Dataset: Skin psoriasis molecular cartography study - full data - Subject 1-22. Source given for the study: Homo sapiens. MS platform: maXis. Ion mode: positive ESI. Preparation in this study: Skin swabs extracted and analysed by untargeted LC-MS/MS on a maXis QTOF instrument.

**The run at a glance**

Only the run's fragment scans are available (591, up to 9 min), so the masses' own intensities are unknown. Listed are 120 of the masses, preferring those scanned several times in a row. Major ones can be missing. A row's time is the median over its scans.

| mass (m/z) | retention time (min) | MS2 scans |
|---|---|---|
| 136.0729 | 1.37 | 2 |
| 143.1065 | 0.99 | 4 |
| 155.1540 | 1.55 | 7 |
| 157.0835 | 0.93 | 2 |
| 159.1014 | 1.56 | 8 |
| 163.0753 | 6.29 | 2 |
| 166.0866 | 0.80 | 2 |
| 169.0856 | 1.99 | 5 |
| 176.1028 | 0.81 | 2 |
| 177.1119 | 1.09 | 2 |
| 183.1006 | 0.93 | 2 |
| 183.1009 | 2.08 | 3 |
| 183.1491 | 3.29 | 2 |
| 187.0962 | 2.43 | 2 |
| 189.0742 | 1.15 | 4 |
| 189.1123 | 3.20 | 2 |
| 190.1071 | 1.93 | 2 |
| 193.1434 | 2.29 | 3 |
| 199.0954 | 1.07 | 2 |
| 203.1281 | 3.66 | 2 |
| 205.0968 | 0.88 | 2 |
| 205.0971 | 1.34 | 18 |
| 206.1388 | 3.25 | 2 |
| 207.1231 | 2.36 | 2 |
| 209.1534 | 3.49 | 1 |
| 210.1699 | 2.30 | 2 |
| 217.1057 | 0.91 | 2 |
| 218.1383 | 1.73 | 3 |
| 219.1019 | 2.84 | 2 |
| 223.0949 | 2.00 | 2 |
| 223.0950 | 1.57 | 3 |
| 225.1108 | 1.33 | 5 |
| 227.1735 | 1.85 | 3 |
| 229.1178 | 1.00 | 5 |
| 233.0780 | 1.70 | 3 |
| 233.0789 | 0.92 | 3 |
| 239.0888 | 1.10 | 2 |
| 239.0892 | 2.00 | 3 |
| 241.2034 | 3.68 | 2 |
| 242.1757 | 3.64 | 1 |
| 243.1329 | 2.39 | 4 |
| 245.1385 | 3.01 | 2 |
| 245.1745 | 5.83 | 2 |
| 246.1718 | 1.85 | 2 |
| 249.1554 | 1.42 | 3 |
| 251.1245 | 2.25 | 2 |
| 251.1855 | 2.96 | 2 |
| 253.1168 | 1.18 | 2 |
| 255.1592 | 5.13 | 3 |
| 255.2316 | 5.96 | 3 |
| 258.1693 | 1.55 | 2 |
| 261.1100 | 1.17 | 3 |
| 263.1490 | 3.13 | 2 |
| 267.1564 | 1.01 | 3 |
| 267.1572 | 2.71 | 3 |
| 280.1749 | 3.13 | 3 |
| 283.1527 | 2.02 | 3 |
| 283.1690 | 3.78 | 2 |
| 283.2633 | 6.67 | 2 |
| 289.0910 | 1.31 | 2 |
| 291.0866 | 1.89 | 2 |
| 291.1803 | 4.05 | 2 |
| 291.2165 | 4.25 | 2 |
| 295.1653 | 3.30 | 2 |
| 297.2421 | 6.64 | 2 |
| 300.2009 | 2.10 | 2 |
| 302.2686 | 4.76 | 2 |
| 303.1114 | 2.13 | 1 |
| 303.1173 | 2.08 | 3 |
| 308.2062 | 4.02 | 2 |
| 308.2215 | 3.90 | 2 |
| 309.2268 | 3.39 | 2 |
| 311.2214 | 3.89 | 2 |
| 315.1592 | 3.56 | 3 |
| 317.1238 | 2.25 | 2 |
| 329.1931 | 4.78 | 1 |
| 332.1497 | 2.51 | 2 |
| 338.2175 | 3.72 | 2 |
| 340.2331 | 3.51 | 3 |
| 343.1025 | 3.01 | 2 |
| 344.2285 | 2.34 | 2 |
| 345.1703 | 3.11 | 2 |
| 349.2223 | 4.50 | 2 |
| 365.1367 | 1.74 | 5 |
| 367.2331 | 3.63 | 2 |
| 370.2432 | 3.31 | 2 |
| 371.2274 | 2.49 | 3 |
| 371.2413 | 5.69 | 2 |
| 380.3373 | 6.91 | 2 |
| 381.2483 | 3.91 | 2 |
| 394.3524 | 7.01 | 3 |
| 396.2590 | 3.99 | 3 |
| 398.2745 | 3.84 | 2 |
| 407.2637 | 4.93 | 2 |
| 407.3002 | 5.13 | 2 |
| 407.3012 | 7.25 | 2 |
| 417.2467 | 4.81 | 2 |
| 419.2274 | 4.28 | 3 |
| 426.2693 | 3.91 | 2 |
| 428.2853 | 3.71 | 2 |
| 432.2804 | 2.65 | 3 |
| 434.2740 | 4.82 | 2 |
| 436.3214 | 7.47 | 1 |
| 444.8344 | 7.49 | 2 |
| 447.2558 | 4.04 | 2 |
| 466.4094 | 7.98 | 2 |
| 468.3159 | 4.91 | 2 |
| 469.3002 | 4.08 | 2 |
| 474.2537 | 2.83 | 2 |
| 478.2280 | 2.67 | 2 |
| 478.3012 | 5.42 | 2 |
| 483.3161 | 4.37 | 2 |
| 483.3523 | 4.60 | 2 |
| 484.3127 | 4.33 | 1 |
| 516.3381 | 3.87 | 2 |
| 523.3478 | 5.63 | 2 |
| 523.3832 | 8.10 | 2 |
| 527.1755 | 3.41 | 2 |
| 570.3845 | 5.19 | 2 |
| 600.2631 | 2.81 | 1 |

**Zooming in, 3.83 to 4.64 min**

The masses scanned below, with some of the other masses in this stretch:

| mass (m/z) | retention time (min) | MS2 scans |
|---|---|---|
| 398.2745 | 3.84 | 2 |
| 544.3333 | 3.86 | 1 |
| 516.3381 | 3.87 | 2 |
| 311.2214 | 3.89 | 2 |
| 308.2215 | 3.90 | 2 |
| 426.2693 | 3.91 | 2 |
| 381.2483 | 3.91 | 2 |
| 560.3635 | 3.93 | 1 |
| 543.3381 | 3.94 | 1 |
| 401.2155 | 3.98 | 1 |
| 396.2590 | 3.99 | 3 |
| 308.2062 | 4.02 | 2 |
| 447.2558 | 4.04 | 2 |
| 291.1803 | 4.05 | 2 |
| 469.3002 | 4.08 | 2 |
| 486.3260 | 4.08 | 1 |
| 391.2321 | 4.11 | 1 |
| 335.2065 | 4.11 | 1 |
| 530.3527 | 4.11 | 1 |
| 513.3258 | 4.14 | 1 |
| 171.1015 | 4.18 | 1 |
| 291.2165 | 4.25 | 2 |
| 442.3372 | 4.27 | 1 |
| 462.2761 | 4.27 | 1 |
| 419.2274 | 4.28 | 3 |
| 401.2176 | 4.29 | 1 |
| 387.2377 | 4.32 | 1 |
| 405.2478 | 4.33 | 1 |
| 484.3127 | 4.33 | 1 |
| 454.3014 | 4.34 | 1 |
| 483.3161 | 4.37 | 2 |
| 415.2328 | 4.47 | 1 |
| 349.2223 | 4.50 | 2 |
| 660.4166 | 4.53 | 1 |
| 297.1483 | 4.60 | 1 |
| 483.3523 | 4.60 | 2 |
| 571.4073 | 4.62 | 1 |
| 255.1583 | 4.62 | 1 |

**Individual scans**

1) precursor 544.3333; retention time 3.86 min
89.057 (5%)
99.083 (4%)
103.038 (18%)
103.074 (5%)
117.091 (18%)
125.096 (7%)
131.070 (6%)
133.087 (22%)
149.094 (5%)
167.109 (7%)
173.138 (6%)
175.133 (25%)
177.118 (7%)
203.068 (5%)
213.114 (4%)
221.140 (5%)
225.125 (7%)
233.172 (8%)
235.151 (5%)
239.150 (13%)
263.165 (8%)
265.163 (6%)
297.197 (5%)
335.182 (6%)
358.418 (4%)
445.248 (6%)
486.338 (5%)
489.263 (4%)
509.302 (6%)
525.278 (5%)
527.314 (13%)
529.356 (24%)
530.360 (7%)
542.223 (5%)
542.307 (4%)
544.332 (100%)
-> The ion is C24H50NO12+. This scan alone may not settle the call.

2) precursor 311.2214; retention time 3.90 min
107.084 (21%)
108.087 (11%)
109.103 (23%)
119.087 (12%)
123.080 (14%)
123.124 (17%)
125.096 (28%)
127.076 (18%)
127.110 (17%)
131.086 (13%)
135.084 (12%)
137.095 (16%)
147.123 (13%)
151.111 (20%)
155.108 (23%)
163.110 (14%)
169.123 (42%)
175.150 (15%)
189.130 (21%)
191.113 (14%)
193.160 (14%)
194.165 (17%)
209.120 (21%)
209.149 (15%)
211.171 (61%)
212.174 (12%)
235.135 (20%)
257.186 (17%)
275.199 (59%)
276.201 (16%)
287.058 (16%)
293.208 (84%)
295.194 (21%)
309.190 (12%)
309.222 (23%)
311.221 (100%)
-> Likely formula C18H30O4 ([M+H]+, ion C18H31O4+).

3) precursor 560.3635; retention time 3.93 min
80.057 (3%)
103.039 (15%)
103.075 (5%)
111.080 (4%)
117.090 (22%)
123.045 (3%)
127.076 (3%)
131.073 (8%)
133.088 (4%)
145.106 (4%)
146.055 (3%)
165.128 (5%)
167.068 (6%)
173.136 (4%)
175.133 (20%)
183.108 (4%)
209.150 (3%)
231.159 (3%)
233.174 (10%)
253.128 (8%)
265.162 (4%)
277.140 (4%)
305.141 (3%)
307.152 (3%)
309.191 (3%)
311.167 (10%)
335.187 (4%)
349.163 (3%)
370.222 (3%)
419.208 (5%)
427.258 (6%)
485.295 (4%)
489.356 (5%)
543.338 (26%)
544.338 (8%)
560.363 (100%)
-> The ion is C25H54NO12+. This scan alone may not settle the call.
Assigned peaks:
  103.039 = C4H7O3+
  103.075 = C5H11O2+
  111.080 = C7H11O+
  117.090 = C6H13O2+
  127.076 = C7H11O2+
  165.128 = C11H17O+
  175.133 = C9H19O3+
  231.159 = C12H23O4+
  233.174 = C12H25O4+
  253.128 = C10H21O7+
  265.162 = C12H25O6+
  307.152 = C17H23O5+
  309.191 = C14H29O7+
  427.258 = C22H37NO7+•
  485.295 = C22H45O11+ loss of C3H9NO
  543.338 = C25H51O12+ loss of NH3
  560.363 = C25H54NO12+ precursor

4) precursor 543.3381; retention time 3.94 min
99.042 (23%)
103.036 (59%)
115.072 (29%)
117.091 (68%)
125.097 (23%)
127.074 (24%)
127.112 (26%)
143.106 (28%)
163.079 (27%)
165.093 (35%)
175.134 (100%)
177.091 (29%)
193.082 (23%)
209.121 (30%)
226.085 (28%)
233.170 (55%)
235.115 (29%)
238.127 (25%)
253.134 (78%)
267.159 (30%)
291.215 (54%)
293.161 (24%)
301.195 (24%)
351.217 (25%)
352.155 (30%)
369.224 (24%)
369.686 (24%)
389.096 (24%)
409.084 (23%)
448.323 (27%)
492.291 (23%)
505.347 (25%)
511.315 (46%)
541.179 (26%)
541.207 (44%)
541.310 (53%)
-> Ion formula probably C25H51O12+. Another ion of the same compound would help confirm this. Much of the strong signal is not assigned to this ion.

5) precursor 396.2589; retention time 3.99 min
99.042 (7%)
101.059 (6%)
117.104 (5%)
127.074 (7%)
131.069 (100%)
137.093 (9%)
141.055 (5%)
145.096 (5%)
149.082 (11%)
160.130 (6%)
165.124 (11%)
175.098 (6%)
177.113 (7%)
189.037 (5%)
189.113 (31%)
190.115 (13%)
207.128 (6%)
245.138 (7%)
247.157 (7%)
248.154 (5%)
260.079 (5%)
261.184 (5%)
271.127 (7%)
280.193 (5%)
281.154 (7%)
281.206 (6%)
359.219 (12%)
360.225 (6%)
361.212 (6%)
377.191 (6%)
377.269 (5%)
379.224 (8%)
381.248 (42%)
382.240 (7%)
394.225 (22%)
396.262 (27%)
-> Likely formula C18H34O8 ([M+NH4]+, ion C18H38NO8+). This scan alone may not settle the call.
Assigned peaks:
  101.059 = C5H9O2+
  131.069 = C6H11O3+
  141.055 = C7H9O3+
  177.113 = C8H17O4+
  189.113 = C9H17O4+
  261.184 = C17H25O2+
  396.262 = C18H38NO8+ precursor

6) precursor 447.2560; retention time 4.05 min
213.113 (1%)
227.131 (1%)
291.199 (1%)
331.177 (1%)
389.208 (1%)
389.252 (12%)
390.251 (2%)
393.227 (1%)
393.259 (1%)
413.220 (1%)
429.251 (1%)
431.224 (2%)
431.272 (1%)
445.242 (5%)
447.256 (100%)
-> Likely formula C20H40O9 ([M+Na]+, ion C20H40NaO9+). This scan alone may not settle the call.
Assigned peaks:
  213.113 = C11H17O4+
  431.224 = C19H36NaO9+ loss of CH4
  447.256 = C20H40NaO9+ precursor
Structure candidates for C20H40O9 [M+Na]+, most likely first:
  CC(O)COC(C)COC(C)COC(C)COC(C)COC(C)COCC(=O)O (in silico): 12%
  CC(CO)OCC(C)OCC(C)OCC(C)OCC(C)OCC(C)OCC(=O)O (in silico): 4%
  other: 84%

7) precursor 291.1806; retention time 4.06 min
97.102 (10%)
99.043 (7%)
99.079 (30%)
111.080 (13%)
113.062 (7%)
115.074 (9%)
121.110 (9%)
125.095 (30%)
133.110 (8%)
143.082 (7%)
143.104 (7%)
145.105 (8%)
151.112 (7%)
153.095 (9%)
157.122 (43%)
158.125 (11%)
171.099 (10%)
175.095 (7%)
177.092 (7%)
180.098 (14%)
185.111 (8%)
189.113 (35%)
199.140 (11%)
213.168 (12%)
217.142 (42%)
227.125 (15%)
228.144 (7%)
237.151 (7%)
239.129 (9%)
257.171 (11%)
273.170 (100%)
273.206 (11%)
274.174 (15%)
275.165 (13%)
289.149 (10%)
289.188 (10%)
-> The ion is C14H27O6+. This scan alone may not settle the call.
Assigned peaks:
  97.102 = C7H13+
  99.043 = C5H7O2+
  111.080 = C7H11O+
  115.074 = C6H11O2+
  125.095 = C8H13O+
  151.112 = C10H15O+
  157.122 = C9H17O2+
  175.095 = C8H15O4+
  177.092 = C11H13O2+
  189.113 = C9H17O4+
  217.142 = C11H21O4+ loss of C3H6O2
  239.129 = C13H19O4+
  273.170 = C14H25O5+ loss of H2O

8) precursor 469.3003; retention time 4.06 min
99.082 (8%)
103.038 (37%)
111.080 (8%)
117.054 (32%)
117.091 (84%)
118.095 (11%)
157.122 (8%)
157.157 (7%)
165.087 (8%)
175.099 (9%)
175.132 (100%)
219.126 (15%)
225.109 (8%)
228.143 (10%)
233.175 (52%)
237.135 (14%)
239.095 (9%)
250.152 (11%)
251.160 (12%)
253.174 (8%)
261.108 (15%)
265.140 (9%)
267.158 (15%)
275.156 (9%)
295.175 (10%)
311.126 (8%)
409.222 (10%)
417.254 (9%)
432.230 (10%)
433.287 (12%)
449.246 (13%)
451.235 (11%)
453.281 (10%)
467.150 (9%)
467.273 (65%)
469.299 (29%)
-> Ion formula probably C22H45O10+.
Assigned peaks:
  103.038 = C4H7O3+
  111.080 = C7H11O+
  117.054 = C5H9O3+
  117.091 = C6H13O2+
  157.122 = C9H17O2+
  175.132 = C9H19O3+
  233.175 = C12H25O4+
  295.175 = C13H27O7+
  469.299 = C22H45O10+ precursor

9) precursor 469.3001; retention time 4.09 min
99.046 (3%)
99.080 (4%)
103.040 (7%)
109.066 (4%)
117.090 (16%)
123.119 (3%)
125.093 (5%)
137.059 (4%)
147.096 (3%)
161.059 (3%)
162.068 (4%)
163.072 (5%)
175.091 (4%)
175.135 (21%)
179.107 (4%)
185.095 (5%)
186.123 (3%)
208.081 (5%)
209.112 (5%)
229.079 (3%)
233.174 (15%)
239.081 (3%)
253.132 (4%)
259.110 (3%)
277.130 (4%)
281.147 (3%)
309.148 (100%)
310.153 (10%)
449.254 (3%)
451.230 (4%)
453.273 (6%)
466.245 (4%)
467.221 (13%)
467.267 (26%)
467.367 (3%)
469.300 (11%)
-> Ion formula probably C22H45O10+. This scan alone may not settle the call. Much of the strong signal is not assigned to this ion.

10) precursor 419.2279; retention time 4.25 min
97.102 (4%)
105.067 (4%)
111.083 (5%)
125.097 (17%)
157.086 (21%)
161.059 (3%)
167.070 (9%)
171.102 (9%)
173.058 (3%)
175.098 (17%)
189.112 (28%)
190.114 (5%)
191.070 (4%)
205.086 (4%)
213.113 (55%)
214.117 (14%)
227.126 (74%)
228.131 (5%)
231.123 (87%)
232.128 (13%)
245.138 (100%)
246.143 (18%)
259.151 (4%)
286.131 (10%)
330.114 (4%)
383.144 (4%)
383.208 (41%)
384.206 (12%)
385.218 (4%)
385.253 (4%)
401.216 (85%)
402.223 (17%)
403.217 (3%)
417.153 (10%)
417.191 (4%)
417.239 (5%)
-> Ion formula probably C20H35O9+.
Assigned peaks:
  97.102 = C7H13+
  125.097 = C8H13O+
  157.086 = C8H13O3+
  167.070 = C9H11O3+
  171.102 = C9H15O3+
  189.112 = C9H17O4+
  213.113 = C11H17O4+
  227.126 = C12H19O4+
  231.123 = C11H19O5+
  245.138 = C12H21O5+
  383.208 = C20H31O7+ loss of 2 H2O
  401.216 = C20H33O8+ loss of H2O
  402.223 = C20H34O8+•

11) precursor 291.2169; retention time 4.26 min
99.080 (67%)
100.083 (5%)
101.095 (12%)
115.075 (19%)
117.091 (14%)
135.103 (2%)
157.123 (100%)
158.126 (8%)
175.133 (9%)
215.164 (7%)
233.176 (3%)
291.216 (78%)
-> Likely formula C15H30O5 ([M+H]+, ion C15H31O5+).
Assigned peaks:
  99.080 = C6H11O+
  101.095 = C6H13O+
  115.075 = C6H11O2+
  117.091 = C6H13O2+
  157.123 = C9H17O2+
  175.133 = C9H19O3+
  215.164 = C12H23O3+ loss of C3H8O2
  291.216 = C15H31O5+ precursor

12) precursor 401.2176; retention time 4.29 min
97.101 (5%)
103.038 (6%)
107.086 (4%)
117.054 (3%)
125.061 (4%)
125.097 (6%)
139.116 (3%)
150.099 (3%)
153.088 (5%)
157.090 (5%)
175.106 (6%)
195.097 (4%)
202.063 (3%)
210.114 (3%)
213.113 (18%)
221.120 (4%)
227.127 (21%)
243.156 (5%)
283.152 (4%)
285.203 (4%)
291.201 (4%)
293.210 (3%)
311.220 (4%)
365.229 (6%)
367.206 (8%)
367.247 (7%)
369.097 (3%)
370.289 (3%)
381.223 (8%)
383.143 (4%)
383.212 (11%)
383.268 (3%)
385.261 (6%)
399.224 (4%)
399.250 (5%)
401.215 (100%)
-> Ion formula probably C20H33O8+. Another ion of the same compound would help confirm this.

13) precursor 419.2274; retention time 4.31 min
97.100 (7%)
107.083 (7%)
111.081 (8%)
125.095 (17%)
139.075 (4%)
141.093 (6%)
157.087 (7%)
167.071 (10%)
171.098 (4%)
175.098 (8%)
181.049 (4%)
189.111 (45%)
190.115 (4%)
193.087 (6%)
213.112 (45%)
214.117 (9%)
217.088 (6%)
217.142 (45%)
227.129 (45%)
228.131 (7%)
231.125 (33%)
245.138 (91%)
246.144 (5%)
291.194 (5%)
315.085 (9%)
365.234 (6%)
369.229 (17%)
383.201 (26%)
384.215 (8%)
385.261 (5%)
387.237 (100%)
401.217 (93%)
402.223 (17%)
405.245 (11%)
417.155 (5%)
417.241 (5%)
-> The ion is C20H35O9+.
Assigned peaks:
  97.100 = C7H13+
  111.081 = C7H11O+
  125.095 = C8H13O+
  139.075 = C8H11O2+
  167.071 = C9H11O3+
  181.049 = C9H9O4+
  189.111 = C9H17O4+
  193.087 = C11H13O3+
  213.112 = C11H17O4+
  217.142 = C11H21O4+
  227.129 = C12H19O4+
  245.138 = C12H21O5+
  291.194 = C18H27O3+
  401.217 = C20H33O8+ loss of H2O

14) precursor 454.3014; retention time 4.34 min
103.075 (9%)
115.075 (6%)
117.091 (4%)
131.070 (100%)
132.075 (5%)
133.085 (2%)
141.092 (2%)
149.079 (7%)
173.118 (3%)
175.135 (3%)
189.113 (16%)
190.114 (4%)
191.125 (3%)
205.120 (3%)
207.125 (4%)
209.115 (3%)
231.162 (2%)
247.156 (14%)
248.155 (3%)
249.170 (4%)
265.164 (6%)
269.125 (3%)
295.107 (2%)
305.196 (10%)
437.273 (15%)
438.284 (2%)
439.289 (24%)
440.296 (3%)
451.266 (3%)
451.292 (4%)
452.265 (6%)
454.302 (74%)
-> Likely formula C21H40O9 ([M+NH4]+, ion C21H44NO9+).
Assigned peaks:
  103.075 = C5H11O2+
  115.075 = C6H11O2+
  131.070 = C6H11O3+
  189.113 = C9H17O4+
  247.156 = C15H21NO2+•
  249.170 = C12H25O5+
  265.164 = C12H25O6+
  305.196 = C15H29O6+
  437.273 = C21H41O9+ loss of NH3
  454.302 = C21H44NO9+ precursor

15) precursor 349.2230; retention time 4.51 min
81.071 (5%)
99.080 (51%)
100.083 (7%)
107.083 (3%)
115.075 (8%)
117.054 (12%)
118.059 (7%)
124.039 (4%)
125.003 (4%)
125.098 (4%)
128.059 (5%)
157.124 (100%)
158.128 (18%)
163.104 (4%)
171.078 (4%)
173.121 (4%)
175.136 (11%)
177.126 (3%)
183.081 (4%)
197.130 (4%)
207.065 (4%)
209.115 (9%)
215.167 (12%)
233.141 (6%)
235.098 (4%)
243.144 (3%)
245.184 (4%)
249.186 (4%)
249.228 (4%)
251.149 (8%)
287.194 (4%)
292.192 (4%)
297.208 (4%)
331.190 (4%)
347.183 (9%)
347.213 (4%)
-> Ion formula probably C17H33O7+. Another ion of the same compound would help confirm this.

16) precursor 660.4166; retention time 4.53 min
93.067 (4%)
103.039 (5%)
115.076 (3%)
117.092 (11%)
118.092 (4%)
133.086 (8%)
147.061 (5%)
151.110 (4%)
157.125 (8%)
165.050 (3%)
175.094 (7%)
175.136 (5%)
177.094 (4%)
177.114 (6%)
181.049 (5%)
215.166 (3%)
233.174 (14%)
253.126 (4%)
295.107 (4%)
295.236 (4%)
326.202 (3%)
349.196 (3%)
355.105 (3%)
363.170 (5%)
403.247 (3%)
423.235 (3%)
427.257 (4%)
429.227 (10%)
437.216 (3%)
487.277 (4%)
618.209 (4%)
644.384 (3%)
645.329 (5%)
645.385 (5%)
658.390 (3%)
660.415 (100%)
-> Fragments with one fitting formula: 117.092 C6H13O2+, 115.076 C6H11O2+, 103.039 C4H7O3+.

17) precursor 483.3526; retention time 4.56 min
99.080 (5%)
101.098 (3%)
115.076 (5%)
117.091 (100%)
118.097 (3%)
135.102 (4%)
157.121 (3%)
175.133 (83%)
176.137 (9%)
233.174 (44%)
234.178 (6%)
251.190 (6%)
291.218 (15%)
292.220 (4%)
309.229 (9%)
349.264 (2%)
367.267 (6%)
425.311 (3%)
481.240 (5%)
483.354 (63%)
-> [M+H]+ of C24H50O9; best candidate, uncertain: PPG (8), CC(O)COC(C)COC(C)COC(C)COC(C)COC(C)COC(C)COC(C)CO.
Assigned peaks:
  99.080 = C6H11O+
  115.076 = C6H11O2+
  117.091 = C6H13O2+
  135.102 = C6H15O3+
  175.133 = C9H19O3+
  233.174 = C12H25O4+
  291.218 = C15H31O5+
  309.229 = C15H33O6+
  367.267 = C18H39O7+
  483.354 = C24H51O9+ precursor
Structure candidates for C24H50O9 [M+H]+, most likely first:
  PPG (8), CC(O)COC(C)COC(C)COC(C)COC(C)COC(C)COC(C)COC(C)CO: 60%
  CC(O)COC(C)COC(C)COC(C)COCC(C)OCC(C)OCC(C)OCC(C)O: 6%
  OCCCOCCCOCCCOCCCOCCCOCCCOCCCOCCCO: 6%
  other: 28%

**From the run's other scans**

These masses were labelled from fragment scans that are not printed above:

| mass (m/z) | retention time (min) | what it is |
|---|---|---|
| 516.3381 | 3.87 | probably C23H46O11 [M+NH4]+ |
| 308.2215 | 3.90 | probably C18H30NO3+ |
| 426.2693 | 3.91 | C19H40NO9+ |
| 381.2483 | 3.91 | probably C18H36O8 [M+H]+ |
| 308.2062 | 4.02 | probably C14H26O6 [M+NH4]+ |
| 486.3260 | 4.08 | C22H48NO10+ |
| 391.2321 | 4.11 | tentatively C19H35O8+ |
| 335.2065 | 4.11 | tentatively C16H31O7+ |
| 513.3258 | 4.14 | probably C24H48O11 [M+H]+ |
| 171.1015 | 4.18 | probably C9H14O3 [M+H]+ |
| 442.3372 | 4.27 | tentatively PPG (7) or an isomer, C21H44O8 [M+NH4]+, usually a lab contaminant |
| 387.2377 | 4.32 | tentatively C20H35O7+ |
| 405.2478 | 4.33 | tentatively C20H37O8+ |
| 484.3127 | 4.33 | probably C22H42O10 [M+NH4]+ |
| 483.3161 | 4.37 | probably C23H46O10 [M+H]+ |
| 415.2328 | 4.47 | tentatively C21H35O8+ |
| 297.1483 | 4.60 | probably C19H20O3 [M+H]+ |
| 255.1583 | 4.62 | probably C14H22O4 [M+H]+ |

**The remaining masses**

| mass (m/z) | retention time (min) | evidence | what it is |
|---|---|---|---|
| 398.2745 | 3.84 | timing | probably [M+NH4]+ of the molecule that gives 381.2483 (C18H36O8) |
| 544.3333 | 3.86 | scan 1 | probably C24H50NO12+, in a PEG-type series, so probably a contaminant |
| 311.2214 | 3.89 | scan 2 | probably C18H30O4 [M+H]+ |
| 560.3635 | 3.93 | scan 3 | probably C25H54NO12+ |
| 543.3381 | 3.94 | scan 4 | tentatively C25H51O12+ (the spectrum may be mixed) |
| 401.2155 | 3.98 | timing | probably [M+Na]+ of the molecule that gives 396.2590 (C18H34O8) |
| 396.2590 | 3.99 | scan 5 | probably C18H34O8 [M+NH4]+ |
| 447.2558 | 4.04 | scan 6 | probably C20H40O9 [M+Na]+ |
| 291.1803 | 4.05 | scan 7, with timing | probably [M+H]+ of the molecule that gives 308.2062 (C14H26O6) |
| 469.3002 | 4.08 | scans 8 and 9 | tentatively C22H45O10+ |
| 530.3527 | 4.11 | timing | probably [M+NH4]+ of the molecule that gives 513.3258 (C24H48O11) |
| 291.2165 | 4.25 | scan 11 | probably C15H30O5 [M+H]+ |
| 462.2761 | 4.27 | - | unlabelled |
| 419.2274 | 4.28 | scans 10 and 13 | tentatively C20H35O9+ |
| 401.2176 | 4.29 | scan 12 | tentatively C20H33O8+ |
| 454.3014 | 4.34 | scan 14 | probably C21H40O9 [M+NH4]+ |
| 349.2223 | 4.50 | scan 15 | tentatively C17H33O7+ |
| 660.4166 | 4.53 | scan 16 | unlabelled |
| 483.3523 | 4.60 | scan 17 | tentatively PPG (8), C24H50O9 [M+H]+, usually a lab contaminant |
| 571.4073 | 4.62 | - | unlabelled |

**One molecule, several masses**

- At 3.91 min, 2 masses probably come from one molecule, C18H36O8: 381.2483 [M+H]+ and 398.2745 [M+NH4]+.
- At 3.99 min, 2 masses probably come from one molecule, C18H34O8: 396.2590 [M+NH4]+ and 401.2155 [M+Na]+.
- At 4.02 min, 2 masses probably come from one molecule, C14H26O6: 308.2062 [M+NH4]+ and 291.1803 [M+H]+.
- At 4.14 min, 2 masses probably come from one molecule, C24H48O11: 513.3258 [M+H]+ and 530.3527 [M+NH4]+.